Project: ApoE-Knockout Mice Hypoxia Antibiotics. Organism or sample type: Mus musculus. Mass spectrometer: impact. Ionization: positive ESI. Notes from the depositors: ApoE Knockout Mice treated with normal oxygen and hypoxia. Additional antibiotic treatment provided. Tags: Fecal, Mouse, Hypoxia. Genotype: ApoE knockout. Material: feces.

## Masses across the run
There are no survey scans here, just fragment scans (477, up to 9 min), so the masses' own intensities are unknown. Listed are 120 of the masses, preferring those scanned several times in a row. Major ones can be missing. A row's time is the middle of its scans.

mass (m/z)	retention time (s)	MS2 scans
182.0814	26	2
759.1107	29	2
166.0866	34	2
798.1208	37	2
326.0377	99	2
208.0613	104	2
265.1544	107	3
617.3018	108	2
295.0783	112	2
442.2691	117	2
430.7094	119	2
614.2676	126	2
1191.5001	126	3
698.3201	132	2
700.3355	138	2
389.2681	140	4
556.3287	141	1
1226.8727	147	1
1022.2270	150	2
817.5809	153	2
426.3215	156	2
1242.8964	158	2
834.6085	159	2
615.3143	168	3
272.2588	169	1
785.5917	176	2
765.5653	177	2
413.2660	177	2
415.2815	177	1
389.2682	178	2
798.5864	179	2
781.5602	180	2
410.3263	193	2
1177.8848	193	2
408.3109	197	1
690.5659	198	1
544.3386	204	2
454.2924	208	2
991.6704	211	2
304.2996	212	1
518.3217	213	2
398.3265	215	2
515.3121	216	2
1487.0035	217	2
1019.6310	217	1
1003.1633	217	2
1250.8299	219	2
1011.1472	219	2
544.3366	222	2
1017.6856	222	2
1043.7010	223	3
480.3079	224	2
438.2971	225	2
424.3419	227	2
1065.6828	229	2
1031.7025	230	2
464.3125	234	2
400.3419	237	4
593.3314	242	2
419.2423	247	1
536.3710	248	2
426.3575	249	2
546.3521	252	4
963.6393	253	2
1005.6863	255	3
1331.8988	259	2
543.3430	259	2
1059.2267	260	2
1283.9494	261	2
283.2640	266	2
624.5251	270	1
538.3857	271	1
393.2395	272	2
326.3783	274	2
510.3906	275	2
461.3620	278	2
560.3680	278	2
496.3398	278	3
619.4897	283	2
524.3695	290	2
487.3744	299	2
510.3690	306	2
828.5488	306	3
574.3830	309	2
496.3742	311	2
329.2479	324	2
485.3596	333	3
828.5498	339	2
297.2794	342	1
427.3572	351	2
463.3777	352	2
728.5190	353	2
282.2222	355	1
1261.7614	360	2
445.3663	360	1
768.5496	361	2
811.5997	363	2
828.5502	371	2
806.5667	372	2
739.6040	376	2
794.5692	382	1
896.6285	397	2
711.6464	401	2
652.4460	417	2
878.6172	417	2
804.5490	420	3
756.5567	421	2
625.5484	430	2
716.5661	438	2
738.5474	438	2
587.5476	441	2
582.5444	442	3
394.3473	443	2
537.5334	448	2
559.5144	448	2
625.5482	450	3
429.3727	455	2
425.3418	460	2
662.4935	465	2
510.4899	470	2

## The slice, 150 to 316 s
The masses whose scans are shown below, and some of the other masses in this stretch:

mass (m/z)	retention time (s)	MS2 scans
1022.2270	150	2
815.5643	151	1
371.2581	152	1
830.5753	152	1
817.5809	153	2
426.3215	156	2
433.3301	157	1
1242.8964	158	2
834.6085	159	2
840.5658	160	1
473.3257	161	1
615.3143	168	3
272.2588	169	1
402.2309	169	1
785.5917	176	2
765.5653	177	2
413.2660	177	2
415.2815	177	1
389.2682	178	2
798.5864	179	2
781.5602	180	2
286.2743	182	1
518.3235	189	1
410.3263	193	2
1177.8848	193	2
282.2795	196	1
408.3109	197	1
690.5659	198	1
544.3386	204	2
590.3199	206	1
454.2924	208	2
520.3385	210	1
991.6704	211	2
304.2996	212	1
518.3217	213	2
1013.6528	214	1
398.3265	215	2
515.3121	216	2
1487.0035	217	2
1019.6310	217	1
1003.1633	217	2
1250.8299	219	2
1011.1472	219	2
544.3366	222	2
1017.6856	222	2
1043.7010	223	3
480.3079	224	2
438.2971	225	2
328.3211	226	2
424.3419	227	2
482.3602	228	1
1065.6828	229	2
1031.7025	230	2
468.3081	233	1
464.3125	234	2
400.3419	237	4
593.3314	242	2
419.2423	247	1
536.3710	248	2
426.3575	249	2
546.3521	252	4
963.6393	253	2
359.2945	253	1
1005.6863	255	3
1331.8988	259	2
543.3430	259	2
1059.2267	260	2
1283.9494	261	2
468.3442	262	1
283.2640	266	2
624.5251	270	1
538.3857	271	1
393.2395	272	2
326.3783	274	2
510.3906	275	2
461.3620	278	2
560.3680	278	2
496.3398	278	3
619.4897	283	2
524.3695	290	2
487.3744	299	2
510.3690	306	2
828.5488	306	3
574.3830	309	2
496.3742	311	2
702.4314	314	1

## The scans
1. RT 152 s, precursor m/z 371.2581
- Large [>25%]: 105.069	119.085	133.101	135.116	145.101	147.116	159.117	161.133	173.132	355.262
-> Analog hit: 1beta,3alpha,7alpha-Trihydroxy-5beta-cholan-24-oic Acid | CC(CCC(=O)O)C1CCC2C3C(O)CC4CC(O)CC(O)C4(C)C3CCC12C | [M+H-2H2O]+ | delta -2.0157 | -H2. That gives C24H35O3+. The scaffold is a hypothesis.
Peak assignments: 173.132 = C13H17+; 161.133 = C12H17+; 159.117 = C12H15+; 147.116 = C11H15+; 145.101 = C11H13+; 135.116 = C10H15+; 133.101 = C10H13+; 119.085 = C9H11+; 105.069 = C8H9+

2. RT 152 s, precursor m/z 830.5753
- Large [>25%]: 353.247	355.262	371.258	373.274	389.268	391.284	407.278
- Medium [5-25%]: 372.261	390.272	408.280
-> Ion formula probably C48H80NO10+. This ion alone may not settle the call.
Peak assignments: 407.278 = C24H39O5+; 391.284 = C24H39O4+; 389.268 = C24H37O4+; 373.274 = C24H37O3+; 371.258 = C24H35O3+; 355.262 = C24H35O2+; 353.247 = C24H33O2+

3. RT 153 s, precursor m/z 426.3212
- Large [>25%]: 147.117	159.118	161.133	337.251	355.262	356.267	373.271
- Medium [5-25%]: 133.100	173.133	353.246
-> [M+NH4]+ of C24H40O5, probably Muricholic acid, CC(CCC(=O)O)C1CCC2C3C(O)C(O)C4CC(O)CCC4(C)C3CCC12C. Likely class: Steroids and steroid derivatives.
Peak assignments: 355.262 = C24H35O2+; 337.251 = C24H33O+; 173.133 = C13H17+; 161.133 = C12H17+; 147.117 = C11H15+
Possible structures for C24H40O5 [M+NH4]+ (probability): Muricholic acid, CC(CCC(=O)O)C1CCC2C3C(O)C(O)C4CC(O)CCC4(C)C3CCC12C: 0.71; CC(CCC(=O)O)C1CCC2C3C(O)CC4CC(O)CCC4(C)C3C(O)CC12C: 0.05; other: 0.24

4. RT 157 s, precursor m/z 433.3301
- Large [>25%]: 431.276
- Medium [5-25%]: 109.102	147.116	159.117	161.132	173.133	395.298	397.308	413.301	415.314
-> Composition C27H45O4+; not identified further. Much of the strong signal is not assigned to this ion.

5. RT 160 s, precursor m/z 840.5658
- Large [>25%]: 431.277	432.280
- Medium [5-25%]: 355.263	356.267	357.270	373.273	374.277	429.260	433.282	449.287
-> Composition C48H80NaO10+; not identified further. What was isolated is the M+1 isotope of that ion.

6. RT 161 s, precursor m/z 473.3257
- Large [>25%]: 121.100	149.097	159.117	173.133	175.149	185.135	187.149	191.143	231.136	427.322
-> Composition C29H45O5+; not identified further. This scan alone may not settle the call.

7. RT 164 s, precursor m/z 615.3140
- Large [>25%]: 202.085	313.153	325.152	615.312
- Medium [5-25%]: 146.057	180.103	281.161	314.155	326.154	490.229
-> [M+Na]+ of C33H44N4O6, probably Urobilinogen, CCC1=C(C)C(Cc2[nH]c(Cc3[nH]c(CC4NC(=O)C(C)=C4CC)c(C)c3CCC(=O)O)c(CCC(=O)O)c2C)NC1=O. Likely class: Tetrapyrroles and derivatives.
Peak assignments: 615.312 = precursor; 490.229 = C26H33N3NaO5+; 325.152 = C17H22N2NaO3+; 313.153 = C16H22N2NaO3+; 180.103 = C10H14NO2+; 146.057 = C7H9NNaO+
Possible structures for C33H44N4O6 [M+Na]+ (probability): Urobilinogen, CCC1=C(C)C(Cc2[nH]c(Cc3[nH]c(CC4NC(=O)C(C)=C4CC)c(C)c3CCC(=O)O)c(CCC(=O)O)c2C)NC1=O: 0.72; CCC1=C(C)C(Cc2[nH]c(Cc3[nH]c(CC4NC(=O)C(CC)=C4C)c(C)c3CCC(=O)O)c(CCC(=O)O)c2C)NC1=O: 0.08; other: 0.20

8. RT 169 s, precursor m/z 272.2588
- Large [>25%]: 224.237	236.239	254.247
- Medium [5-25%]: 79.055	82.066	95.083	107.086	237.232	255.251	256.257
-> Likely formula C16H33NO2 ([M+H]+, ion C16H34NO2+).

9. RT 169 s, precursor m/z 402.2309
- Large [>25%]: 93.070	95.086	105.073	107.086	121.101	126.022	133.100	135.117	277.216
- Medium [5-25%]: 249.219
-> Tentatively the lipid FA 18:3;O amide of taurine (C20H35NO5S, [M+H]+). This scan alone may not settle the call.
Peak assignments: 277.216 = C18H29O2+; 135.117 = C10H15+; 126.022 = C2H8NO3S+; 121.101 = C9H13+; 107.086 = C8H11+; 105.073 = C5H13S+; 95.086 = C7H11+; 93.070 = C7H9+

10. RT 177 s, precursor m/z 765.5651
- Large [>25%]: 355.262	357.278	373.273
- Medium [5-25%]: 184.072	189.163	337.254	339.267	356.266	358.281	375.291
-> Ion formula probably C48H77O7+.
Peak assignments: 375.291 = C24H39O3+; 373.273 = C24H37O3+; 357.278 = C24H37O2+; 355.262 = C24H35O2+; 339.267 = C24H35O+; 337.254 = C24H33O+; 189.163 = C14H21+

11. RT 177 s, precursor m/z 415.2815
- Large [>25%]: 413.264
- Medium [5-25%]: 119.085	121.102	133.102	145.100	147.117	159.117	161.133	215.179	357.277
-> Composition C24H40NaO4+; not identified further.

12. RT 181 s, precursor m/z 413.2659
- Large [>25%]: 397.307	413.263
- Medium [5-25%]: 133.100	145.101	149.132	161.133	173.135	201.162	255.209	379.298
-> Fragments with one fitting formula: 161.133 C12H17+, 149.132 C11H17+, 145.101 C11H13+.

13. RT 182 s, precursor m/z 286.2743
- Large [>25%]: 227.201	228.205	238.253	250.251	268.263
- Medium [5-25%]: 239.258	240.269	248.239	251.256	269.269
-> Likely formula C17H35NO2 ([M+H]+, ion C17H36NO2+).
Peak assignments: 268.263 = C17H34NO+ loss of H2O; 240.269 = C16H34N+ loss of CH2O2; 238.253 = C16H32N+ loss of CH4O2; 227.201 = C14H27O2+ loss of C3H9N

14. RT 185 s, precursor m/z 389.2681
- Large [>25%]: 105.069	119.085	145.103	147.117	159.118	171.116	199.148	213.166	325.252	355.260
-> Tentatively 3,12-Diketocholanic acid, CC(CCC(=O)O)C1CCC2C3CCC4CC(=O)CCC4(C)C3CC(=O)C12C (C24H36O4, [M+H]+).

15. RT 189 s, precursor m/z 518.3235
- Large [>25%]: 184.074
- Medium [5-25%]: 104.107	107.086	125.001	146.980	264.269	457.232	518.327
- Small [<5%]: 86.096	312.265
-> Probably LPC 18:3, C26H48NO7P, as [M+H]+.
Peak assignments: 518.327 = precursor; 264.269 = C18H34N+; 184.074 = C5H15NO4P+; 125.001 = C2H6O4P+; 107.086 = C8H11+; 104.107 = C5H14NO+; 86.096 = C5H12N+

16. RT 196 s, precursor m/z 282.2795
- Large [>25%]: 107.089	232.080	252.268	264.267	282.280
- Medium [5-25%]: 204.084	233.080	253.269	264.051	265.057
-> Ion formula probably C18H36NO+. Much of the strong signal is not assigned to this ion.

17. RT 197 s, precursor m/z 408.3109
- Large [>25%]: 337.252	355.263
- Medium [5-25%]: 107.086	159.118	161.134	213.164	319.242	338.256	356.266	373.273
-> [M+NH4]+ of C24H38O4; a weak lead is 7alpha-hydroxy-3-oxo-5beta-cholan-24-oate, CC(CCC(=O)O)C1CCC2C3C(O)CC4CC(=O)CCC4(C)C3CCC12C or something close to it. Likely class: Steroids and steroid derivatives.
Peak assignments: 373.273 = C24H37O3+ loss of H2O + NH3; 355.263 = C24H35O2+ loss of 2 H2O + NH3; 337.252 = C24H33O+; 319.242 = C24H31+; 213.164 = C16H21+; 107.086 = C8H11+
Possible structures for C24H38O4 [M+NH4]+ (probability): 7alpha-hydroxy-3-oxo-5beta-cholan-24-oate, CC(CCC(=O)O)C1CCC2C3C(O)CC4CC(=O)CCC4(C)C3CCC12C: 0.40; 12alpha-hydroxy-3-oxo-5beta-cholan-24-oate, CC(CCC(=O)O)C1CCC2C3CCC4CC(=O)CCC4(C)C3CC(O)C12C: 0.24; 3beta-Hydroxy-11-oxo-5beta-cholan-24-oic Acid, CC(CCC(=O)O)C1CCC2C3CCC4CC(O)CCC4(C)C3C(=O)CC12C: 0.06; CC(CCC(=O)O)C1CCC2C3CC(=O)C4CC(O)CCC4(C)C3CCC12C: 0.05; other: 0.25

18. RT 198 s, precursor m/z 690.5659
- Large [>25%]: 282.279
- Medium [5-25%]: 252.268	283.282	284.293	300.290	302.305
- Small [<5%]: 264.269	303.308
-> Ranked ion formulas (unconfirmed): C42H76NO6+, score 0.78. Assuming C42H76NO6+: assigned product ions: 302.305 C18H40NO2+, 300.290 C18H38NO2+, 282.279 C18H36NO+, 264.269 C18H34N+, 252.268 C17H34N+.

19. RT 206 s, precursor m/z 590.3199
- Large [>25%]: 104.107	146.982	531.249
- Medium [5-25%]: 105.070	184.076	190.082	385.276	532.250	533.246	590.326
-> Probably LPC 22:6, C30H50NO7P, as [M+Na]+.
Peak assignments: 590.326 = precursor; 531.249 = C27H41NaO7P+ loss of C3H9N; 184.076 = C12H10NO+; 146.982 = C2H5NaO4P+; 105.070 = C8H9+; 104.107 = C5H14NO+

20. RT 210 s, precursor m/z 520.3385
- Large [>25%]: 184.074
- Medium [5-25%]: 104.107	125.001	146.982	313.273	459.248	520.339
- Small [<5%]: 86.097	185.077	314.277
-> Tentatively the lipid LPC 18:2 (C26H50NO7P, [M+H]+).
Peak assignments: 520.339 = precursor; 313.273 = C19H37O3+; 184.074 = C5H15NO4P+; 125.001 = C2H6O4P+; 104.107 = C5H14NO+

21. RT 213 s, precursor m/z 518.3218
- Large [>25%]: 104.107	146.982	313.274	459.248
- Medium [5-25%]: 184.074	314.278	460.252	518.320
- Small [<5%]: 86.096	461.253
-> Level 3: C24H50NO7P | [M+Na]+ | LPC 16:0 or isomer. Belongs to lysophosphatidylcholine.
Peak assignments: 518.320 = precursor; 459.248 = C21H41NaO7P+ loss of C3H9N; 313.274 = C19H37O3+; 146.982 = C2H5NaO4P+; 104.107 = C5H14NO+; 86.096 = C5H12N+

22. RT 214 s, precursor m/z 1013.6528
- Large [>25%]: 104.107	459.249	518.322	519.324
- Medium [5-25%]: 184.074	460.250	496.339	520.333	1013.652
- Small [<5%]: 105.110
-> Appears at about the same time as scan 21, and the two masses fit one molecule, C24H50NO7P, as [M+Na]+ there and [2M+Na]+ here. So this ion is probably C48H100N2NaO14P2+.
Peak assignments: 1013.652 = precursor; 104.107 = C5H14NO+

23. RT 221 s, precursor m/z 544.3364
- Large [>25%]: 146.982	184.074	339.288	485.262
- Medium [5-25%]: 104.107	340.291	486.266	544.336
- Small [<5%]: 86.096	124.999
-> Composition C26H52NNaO7P+; not identified further. Likely class: Glycerophospholipids.
Peak assignments: 544.336 = precursor; 485.262 = C23H43NaO7P+ loss of C3H9N; 146.982 = C2H5NaO4P+; 104.107 = C5H14NO+

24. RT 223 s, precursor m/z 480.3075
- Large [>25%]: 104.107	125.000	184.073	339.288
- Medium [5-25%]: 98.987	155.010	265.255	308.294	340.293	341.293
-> Composition C23H47NO7P+; not identified further. Likely class: Glycerophospholipids.
Peak assignments: 339.288 = C21H39O3+; 308.294 = C20H38NO+; 184.073 = C5H15NO4P+; 155.010 = C3H8O5P+; 125.000 = C2H6O4P+; 104.107 = C5H14NO+

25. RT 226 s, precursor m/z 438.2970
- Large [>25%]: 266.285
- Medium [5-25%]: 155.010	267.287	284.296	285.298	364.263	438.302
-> [M+H]+ of C21H44NO6P. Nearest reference: LPE O-16:1; the fit is partial. Class: ether lysophosphatidylethanolamine.
Peak assignments: 438.302 = precursor; 364.263 = C18H39NO4P+ loss of C3H6O2; 284.296 = C18H38NO+; 266.285 = C18H36N+; 155.010 = C3H8O5P+

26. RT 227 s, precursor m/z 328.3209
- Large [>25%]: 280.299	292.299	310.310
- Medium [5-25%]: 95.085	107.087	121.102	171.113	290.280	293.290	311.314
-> Composition C20H42NO2+; not identified further.
Peak assignments: 310.310 = C20H40NO+ loss of H2O; 292.299 = C20H38N+ loss of 2 H2O; 280.299 = C19H38N+ loss of CH4O2; 121.102 = C9H13+; 95.085 = C7H11+
Possible structures for C20H41NO2 [M+H]+ (probability): N,N-Dimethylsphingosine, CCCCCCCCCCCCCC=CC(O)C(CO)N(C)C: 0.10; other: 0.90

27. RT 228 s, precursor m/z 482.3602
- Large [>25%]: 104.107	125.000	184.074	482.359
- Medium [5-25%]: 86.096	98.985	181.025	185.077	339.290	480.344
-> Level 3: C24H52NO6P | [M+H]+ | LPC O-16:0 or isomer. The spectrum gives chain length, not branching or attachment site. Belongs to ether lysophosphatidylcholine.
Peak assignments: 482.359 = precursor; 184.074 = C5H15NO4P+; 125.000 = C2H6O4P+; 104.107 = C5H14NO+; 98.985 = H4O4P+; 86.096 = C5H12N+

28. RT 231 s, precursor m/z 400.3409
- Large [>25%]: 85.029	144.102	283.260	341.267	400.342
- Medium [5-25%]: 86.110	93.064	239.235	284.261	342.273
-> Level 3: CAR 16:0 | C23H45NO4 | [M+H]+.
Peak assignments: 400.342 = precursor; 144.102 = C7H14NO2+; 85.029 = C4H5O2+

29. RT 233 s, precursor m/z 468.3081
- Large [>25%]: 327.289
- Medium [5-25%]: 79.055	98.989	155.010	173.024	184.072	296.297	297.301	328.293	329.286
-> Composition C22H47NO7P+; not identified further. Likely class: Glycerophospholipids.
Peak assignments: 327.289 = C20H39O3+; 155.010 = C3H8O5P+

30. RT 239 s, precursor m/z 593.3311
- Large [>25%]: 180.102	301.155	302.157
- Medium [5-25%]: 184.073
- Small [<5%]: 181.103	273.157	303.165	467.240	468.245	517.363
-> Likely formula C33H44N4O6 ([M+H]+, ion C33H45N4O6+). Likely class: Tetrapyrroles and derivatives.
Peak assignments: 303.165 = C12H23N4O5+; 301.155 = C17H21N2O3+; 180.102 = C10H14NO2+
Possible structures for C33H44N4O6 [M+H]+ (probability): Urobilinogen, CCC1=C(C)C(Cc2[nH]c(Cc3[nH]c(CC4NC(=O)C(C)=C4CC)c(C)c3CCC(=O)O)c(CCC(=O)O)c2C)NC1=O: 0.45; other: 0.55

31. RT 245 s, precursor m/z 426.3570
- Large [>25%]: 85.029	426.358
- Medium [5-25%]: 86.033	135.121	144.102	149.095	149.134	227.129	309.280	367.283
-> Level 3: CAR 18:1 | C25H47NO4 | [M+H]+. The chain is known only by its carbons and double bonds.
Peak assignments: 426.358 = precursor; 367.283 = C22H39O4+ loss of C3H9N; 309.280 = C20H37O2+; 149.095 = C10H13O+; 144.102 = C7H14NO2+; 85.029 = C4H5O2+

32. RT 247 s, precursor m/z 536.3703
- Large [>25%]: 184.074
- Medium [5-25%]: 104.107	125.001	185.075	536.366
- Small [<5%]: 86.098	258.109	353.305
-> LPC 19:1, C27H54NO7P, [M+H]+; lysophosphatidylcholine by its class-specific fragments. The chain is known only by its carbons and double bonds.
Peak assignments: 536.366 = precursor; 353.305 = C22H41O3+; 184.074 = C5H15NO4P+; 125.001 = C2H6O4P+; 104.107 = C5H14NO+

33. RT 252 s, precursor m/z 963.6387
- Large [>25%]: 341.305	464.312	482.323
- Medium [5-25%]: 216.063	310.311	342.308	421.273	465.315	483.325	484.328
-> Composition C46H97N2O14P2+; not identified further. Likely class: Glycerophospholipids.
Peak assignments: 464.312 = C23H47NO6P+; 341.305 = C21H41O3+; 310.311 = C20H40NO+; 216.063 = C5H15NO6P+

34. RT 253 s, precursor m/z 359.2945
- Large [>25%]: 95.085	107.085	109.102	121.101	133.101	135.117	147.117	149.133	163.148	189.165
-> [M+H-H2O]+, C24H40O3, CC(CCC(=O)O)C1CCC2C3CCC4CC(O)CCC4(C)C3CCC12C, Lithocholic acid [level 2]. (Lipids and lipid-like molecules / Steroids and steroid derivatives).
Peak assignments: 189.165 = C14H21+; 163.148 = C12H19+; 149.133 = C11H17+; 147.117 = C11H15+; 135.117 = C10H15+; 133.101 = C10H13+; 121.101 = C9H13+; 109.102 = C8H13+; 107.085 = C8H11+; 95.085 = C7H11+

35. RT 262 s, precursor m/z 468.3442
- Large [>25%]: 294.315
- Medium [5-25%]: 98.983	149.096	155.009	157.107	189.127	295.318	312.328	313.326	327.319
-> Composition C23H51NO6P+; not identified further.
Peak assignments: 312.328 = C20H42NO+; 294.315 = C20H40N+; 189.127 = C13H17O+; 149.096 = C10H13O+; 98.983 = H4O4P+

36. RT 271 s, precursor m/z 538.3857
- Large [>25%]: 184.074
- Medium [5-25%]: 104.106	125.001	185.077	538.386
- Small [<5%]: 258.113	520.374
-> Lipid: LPC 19:0 (C27H56NO7P, [M+H]+).
Peak assignments: 538.386 = precursor; 184.074 = C5H15NO4P+; 104.106 = C5H14NO+

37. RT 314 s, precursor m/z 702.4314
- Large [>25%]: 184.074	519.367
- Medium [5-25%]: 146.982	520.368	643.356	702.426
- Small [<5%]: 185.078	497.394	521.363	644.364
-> Composition C34H66NNaO10P+; not identified further. Likely class: Glycerophospholipids.
Peak assignments: 702.426 = precursor; 643.356 = C31H57NaO10P+ loss of C3H9N; 146.982 = C2H5NaO4P+

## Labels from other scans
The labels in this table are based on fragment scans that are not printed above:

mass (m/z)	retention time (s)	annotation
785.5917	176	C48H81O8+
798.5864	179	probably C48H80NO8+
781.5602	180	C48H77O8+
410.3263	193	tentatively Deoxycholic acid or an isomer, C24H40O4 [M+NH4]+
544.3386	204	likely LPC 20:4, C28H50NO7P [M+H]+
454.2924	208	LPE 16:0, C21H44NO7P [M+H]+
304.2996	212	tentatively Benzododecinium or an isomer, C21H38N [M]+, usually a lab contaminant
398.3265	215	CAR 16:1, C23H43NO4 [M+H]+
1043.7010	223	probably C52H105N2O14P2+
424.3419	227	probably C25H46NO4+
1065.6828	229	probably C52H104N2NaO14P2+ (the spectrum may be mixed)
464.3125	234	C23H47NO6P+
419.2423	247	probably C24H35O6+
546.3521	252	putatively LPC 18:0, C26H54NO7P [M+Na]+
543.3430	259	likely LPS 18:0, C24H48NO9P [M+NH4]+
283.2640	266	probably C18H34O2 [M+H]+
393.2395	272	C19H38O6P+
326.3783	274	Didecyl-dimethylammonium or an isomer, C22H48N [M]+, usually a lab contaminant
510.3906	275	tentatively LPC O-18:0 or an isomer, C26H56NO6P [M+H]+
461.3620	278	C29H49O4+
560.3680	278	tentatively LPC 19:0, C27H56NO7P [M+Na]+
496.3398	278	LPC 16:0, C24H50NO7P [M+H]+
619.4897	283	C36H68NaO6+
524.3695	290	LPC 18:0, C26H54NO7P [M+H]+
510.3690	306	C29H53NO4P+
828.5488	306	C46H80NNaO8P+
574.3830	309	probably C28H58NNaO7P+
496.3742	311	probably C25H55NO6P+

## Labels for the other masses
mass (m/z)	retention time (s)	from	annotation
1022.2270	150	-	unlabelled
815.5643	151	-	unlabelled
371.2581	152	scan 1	C24H35O3+
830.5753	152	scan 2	tentatively C48H80NO10+
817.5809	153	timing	probably [2M+H]+ of the molecule that gives 426.3215 (likely Muricholic acid)
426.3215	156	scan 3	likely Muricholic acid, C24H40O5 [M+NH4]+
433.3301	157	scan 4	probably C27H45O4+ (the spectrum may be mixed)
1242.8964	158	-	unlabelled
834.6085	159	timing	probably [2M+NH4]+ of the molecule that gives 426.3215 (likely Muricholic acid)
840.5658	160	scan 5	perhaps an isotope peak of C48H80NaO10+
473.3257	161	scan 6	probably C29H45O5+
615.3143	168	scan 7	likely Urobilinogen, C33H44N4O6 [M+Na]+
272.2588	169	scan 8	probably C16H33NO2 [M+H]+
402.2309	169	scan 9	tentatively FA 18:3;O amide of taurine, C20H35NO5S [M+H]+
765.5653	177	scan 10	tentatively C48H77O7+
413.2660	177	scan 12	unlabelled
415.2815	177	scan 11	probably C24H40NaO4+
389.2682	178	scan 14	tentatively 3,12-Diketocholanic acid, C24H36O4 [M+H]+
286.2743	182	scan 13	probably C17H35NO2 [M+H]+
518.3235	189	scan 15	likely LPC 18:3, C26H48NO7P [M+H]+
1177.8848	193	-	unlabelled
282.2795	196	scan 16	tentatively C18H36NO+ (the spectrum may be mixed)
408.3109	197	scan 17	tentatively 7alpha-hydroxy-3-oxo-5beta-cholan-24-oate or an isomer, C24H38O4 [M+NH4]+
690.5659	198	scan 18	unlabelled
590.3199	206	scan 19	likely LPC 22:6, C30H50NO7P [M+Na]+
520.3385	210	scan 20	tentatively LPC 18:2, C26H50NO7P [M+H]+
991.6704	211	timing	probably [2M+H]+ of the molecule that gives 518.3217 (tentatively LPC 16:0 or an isomer)
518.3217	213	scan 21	tentatively LPC 16:0 or an isomer, C24H50NO7P [M+Na]+
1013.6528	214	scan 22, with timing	probably [2M+Na]+ of the molecule that gives 518.3217 (tentatively LPC 16:0 or an isomer)
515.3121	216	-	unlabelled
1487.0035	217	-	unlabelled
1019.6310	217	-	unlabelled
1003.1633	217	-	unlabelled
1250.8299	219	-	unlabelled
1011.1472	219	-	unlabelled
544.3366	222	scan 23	C26H52NNaO7P+
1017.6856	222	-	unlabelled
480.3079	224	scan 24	C23H47NO7P+
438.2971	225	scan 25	tentatively LPE O-16:1 or an isomer, C21H44NO6P [M+H]+
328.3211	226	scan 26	C20H42NO2+
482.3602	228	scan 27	tentatively LPC O-16:0 or an isomer, C24H52NO6P [M+H]+
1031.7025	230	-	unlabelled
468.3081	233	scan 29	C22H47NO7P+
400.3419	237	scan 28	CAR 16:0, C23H45NO4 [M+H]+
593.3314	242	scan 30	probably C33H44N4O6 [M+H]+
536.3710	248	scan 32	LPC 19:1, C27H54NO7P [M+H]+
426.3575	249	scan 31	CAR 18:1, C25H47NO4 [M+H]+
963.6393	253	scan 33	C46H97N2O14P2+
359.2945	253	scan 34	putatively Lithocholic acid, C24H40O3 [M+H-H2O]+
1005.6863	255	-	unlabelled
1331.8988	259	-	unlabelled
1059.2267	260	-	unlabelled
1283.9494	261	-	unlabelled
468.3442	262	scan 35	C23H51NO6P+
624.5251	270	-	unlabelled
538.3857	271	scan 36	LPC 19:0, C27H56NO7P [M+H]+
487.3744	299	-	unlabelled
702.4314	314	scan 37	C34H66NNaO10P+

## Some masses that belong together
- At 156 s, 3 masses probably come from one molecule, likely Muricholic acid (C24H40O5): 426.3215 [M+NH4]+, 817.5809 [2M+H]+ and 834.6085 [2M+NH4]+.
- At 213 s, 3 masses probably come from one molecule, tentatively LPC 16:0 or an isomer (C24H50NO7P): 518.3217 [M+Na]+, 991.6704 [2M+H]+ and 1013.6528 [2M+Na]+.